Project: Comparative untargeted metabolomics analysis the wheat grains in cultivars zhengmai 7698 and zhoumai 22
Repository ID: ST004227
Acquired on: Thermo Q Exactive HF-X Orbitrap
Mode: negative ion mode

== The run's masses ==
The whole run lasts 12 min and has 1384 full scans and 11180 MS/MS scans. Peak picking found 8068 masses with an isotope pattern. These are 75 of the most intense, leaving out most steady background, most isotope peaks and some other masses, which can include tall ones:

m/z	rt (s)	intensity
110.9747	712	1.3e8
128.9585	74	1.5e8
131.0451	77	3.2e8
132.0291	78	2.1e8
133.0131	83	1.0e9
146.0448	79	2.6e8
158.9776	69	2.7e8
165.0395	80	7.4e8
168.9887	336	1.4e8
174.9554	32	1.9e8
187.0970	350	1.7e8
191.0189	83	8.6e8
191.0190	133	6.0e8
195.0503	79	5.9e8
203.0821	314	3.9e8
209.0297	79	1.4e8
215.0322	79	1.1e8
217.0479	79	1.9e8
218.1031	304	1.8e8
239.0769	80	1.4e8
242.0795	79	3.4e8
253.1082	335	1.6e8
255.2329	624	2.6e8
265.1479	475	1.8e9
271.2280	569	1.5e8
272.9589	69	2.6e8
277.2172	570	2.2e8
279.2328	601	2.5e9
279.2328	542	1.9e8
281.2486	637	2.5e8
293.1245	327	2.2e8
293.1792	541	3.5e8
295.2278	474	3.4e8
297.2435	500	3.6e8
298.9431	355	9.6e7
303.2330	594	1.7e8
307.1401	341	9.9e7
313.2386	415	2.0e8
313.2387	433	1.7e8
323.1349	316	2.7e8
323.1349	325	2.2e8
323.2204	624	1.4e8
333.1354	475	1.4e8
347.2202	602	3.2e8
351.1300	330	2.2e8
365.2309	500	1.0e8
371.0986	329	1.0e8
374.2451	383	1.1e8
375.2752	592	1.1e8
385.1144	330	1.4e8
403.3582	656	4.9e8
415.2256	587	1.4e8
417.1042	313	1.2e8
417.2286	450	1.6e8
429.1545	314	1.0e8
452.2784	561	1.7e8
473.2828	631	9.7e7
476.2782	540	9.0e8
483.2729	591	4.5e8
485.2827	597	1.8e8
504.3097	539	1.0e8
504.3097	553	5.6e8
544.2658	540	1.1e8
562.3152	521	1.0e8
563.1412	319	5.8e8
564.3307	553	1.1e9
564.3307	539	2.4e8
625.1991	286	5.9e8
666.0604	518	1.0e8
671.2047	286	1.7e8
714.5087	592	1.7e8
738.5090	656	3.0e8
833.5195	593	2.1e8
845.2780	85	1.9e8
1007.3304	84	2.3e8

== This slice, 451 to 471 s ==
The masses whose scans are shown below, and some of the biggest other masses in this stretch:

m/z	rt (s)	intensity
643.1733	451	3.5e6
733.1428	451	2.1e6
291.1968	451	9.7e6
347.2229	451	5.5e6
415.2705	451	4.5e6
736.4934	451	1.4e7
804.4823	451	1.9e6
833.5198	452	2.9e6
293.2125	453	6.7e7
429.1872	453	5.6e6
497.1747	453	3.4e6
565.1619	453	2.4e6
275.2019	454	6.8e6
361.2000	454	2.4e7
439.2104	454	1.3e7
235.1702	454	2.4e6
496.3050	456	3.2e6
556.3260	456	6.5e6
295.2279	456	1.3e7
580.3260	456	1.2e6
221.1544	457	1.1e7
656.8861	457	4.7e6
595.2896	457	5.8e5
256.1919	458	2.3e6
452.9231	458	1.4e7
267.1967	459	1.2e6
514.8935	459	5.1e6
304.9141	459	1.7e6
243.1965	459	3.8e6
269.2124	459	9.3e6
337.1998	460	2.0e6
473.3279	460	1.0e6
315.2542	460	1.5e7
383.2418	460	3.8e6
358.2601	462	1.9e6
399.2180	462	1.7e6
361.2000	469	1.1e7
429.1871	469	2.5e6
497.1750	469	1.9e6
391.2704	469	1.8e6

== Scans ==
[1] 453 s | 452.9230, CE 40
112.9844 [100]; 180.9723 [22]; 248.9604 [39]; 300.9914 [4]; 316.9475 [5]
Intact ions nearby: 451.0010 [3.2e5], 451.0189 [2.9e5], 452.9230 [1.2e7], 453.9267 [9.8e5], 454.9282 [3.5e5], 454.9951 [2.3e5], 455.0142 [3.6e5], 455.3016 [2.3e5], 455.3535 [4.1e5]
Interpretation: Likely inorganic or metal-containing ion. (p = 0.80)

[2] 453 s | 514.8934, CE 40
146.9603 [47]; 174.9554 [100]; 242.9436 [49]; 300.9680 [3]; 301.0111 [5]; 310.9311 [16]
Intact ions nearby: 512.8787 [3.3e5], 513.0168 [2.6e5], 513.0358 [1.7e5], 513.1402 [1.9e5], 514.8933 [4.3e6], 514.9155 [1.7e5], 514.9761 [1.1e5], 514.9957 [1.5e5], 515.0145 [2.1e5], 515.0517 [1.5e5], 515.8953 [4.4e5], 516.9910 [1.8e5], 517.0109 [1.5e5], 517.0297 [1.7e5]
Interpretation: Likely inorganic or metal-containing ion. (p = 0.80)

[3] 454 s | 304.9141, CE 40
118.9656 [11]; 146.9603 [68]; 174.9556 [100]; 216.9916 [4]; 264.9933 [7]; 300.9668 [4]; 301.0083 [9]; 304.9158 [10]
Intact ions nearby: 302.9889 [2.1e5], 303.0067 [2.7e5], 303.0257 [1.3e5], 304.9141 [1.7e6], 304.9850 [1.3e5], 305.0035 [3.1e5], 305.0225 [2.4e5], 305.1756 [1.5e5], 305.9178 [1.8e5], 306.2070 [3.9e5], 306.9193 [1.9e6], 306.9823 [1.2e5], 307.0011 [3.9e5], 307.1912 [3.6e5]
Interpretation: Likely inorganic or metal-containing ion. (p = 0.80)

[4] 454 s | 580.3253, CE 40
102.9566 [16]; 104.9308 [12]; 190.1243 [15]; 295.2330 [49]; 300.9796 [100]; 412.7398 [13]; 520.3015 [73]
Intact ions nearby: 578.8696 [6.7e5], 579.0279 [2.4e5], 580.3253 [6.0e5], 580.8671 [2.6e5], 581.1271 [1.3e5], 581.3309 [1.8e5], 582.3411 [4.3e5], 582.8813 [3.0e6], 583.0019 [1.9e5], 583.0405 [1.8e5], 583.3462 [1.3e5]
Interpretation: Composition C27H51NO10P-; not identified further. A better scan would help confirm this.

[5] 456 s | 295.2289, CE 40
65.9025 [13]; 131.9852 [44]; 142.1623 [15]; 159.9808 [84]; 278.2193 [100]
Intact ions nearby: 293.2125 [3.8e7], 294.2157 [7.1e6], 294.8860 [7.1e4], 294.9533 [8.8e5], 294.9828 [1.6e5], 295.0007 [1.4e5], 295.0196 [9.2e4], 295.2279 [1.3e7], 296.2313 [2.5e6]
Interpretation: Best ion formula, uncertain: C18H31O3-. Another ion of the same compound would help confirm this. Much of the strong signal is not assigned to this ion.

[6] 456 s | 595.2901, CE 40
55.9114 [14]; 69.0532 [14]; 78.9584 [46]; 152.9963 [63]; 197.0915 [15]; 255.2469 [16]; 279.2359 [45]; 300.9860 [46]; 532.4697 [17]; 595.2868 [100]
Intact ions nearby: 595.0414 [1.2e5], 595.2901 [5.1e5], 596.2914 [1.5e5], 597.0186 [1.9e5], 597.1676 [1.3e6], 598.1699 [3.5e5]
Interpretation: Best ion formula, uncertain: C27H48O12P-.

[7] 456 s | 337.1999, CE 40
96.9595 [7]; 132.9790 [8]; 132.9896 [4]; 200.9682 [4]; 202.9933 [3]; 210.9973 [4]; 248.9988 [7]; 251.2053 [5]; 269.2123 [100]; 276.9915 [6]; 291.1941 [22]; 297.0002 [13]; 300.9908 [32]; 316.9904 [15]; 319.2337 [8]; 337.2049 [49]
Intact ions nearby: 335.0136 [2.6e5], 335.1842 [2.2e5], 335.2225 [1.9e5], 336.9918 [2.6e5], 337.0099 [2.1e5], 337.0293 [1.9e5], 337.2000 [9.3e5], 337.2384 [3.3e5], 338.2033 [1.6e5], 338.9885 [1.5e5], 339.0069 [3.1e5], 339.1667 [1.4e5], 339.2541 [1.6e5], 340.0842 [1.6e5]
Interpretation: Composition C17H30NaO5-; not identified further. Another ion of the same compound would help confirm this. The spectrum may be mixed.

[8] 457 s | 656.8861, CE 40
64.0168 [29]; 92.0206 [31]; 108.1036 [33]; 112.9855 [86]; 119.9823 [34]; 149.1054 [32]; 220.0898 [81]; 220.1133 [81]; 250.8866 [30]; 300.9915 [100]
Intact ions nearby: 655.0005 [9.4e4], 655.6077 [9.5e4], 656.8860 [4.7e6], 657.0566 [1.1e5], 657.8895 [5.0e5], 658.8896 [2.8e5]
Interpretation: Likely inorganic or metal-containing ion. A better scan would help confirm this. (p = 0.78)

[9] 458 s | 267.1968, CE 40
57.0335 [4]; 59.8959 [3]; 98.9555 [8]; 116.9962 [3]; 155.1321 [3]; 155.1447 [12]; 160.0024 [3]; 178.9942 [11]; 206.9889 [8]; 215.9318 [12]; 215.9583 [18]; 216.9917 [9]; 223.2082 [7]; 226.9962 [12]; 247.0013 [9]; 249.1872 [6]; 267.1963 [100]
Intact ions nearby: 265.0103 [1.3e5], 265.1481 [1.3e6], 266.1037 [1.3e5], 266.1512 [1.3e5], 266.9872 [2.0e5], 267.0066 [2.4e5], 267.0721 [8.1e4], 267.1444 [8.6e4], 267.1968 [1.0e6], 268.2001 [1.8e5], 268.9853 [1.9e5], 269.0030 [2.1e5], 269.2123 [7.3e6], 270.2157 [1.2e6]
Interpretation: Best ion formula, uncertain: C16H27O3-.

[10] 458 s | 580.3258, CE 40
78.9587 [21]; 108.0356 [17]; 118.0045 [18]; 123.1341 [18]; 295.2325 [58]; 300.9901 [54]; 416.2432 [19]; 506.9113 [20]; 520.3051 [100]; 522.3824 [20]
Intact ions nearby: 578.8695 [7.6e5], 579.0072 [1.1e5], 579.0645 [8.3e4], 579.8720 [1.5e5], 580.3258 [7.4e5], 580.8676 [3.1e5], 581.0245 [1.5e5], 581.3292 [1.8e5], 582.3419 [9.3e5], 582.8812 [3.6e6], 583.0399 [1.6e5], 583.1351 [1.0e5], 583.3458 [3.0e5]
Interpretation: Composition C27H51NO10P-; not identified further. A better scan would help confirm this.

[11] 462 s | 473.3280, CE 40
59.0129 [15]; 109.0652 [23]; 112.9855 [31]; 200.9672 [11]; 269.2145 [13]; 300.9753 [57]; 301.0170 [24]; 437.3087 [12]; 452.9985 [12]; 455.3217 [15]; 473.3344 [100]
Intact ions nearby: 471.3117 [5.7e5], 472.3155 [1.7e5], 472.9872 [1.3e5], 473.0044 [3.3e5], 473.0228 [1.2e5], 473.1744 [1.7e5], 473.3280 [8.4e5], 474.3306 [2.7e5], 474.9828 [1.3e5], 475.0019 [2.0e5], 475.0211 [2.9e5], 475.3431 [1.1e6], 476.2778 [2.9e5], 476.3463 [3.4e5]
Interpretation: No formula scored well. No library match.

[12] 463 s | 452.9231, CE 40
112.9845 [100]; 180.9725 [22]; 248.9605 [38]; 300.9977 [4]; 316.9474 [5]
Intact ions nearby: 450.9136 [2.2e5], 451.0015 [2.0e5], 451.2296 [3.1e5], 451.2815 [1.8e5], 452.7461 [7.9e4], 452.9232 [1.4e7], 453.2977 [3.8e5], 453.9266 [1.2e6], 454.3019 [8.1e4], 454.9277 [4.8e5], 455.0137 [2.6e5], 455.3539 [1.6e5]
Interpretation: Likely inorganic or metal-containing ion. (p = 0.80)

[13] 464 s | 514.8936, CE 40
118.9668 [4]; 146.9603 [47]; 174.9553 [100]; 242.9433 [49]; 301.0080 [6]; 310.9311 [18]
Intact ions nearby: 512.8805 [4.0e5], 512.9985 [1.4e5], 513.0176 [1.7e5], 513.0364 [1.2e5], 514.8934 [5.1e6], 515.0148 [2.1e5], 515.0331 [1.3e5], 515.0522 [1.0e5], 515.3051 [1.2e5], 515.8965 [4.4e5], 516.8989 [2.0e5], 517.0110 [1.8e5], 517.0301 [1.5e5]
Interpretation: Likely inorganic or metal-containing ion. (p = 0.80)

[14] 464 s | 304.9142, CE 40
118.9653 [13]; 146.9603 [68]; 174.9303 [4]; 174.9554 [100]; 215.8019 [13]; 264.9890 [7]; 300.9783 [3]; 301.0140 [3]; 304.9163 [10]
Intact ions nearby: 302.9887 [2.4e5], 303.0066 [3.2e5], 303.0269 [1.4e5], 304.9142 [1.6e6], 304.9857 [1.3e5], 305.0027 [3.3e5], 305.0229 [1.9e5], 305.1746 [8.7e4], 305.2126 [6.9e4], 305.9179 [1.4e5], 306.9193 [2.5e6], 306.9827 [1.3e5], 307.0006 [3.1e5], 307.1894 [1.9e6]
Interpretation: Likely inorganic or metal-containing ion. (p = 0.80)

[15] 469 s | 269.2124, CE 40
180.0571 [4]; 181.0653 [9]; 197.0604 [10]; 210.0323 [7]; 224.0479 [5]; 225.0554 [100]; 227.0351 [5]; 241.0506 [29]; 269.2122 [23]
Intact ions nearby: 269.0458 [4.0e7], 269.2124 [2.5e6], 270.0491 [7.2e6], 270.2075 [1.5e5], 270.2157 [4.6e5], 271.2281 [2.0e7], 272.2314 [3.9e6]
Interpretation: Composition C16H29O3-; not identified further. A better scan would help confirm this. The spectrum may be mixed.

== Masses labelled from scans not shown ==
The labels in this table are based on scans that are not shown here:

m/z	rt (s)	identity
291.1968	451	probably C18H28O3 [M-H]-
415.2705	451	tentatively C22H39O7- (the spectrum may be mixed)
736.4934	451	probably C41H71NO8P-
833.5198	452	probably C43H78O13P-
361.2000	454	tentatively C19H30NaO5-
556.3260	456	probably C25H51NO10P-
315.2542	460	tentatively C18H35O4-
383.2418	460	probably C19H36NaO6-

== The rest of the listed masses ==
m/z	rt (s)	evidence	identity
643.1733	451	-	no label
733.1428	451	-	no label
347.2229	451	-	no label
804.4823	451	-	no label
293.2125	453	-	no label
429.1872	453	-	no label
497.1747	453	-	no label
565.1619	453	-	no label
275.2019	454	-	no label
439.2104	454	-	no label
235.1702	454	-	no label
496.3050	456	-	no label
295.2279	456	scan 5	tentatively C18H31O3- (the spectrum may be mixed)
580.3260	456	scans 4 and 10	probably C27H51NO10P-
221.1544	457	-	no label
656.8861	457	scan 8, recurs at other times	probably an inorganic or metal-containing ion (perhaps background, or a peak's tail)
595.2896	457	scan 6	tentatively C27H48O12P-
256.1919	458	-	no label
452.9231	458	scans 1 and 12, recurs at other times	probably an inorganic or metal-containing ion (perhaps background, or a peak's tail)
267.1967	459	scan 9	tentatively C16H27O3-
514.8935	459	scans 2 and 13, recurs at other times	probably an inorganic or metal-containing ion (perhaps background, or a peak's tail)
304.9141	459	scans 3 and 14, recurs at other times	probably an inorganic or metal-containing ion (perhaps background, or a peak's tail)
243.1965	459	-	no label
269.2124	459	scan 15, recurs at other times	probably C16H29O3- (the spectrum may be mixed) (perhaps background, or a peak's tail)
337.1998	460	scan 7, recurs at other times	probably C17H30NaO5- (the spectrum may be mixed) (perhaps background, or a peak's tail)
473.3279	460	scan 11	no label
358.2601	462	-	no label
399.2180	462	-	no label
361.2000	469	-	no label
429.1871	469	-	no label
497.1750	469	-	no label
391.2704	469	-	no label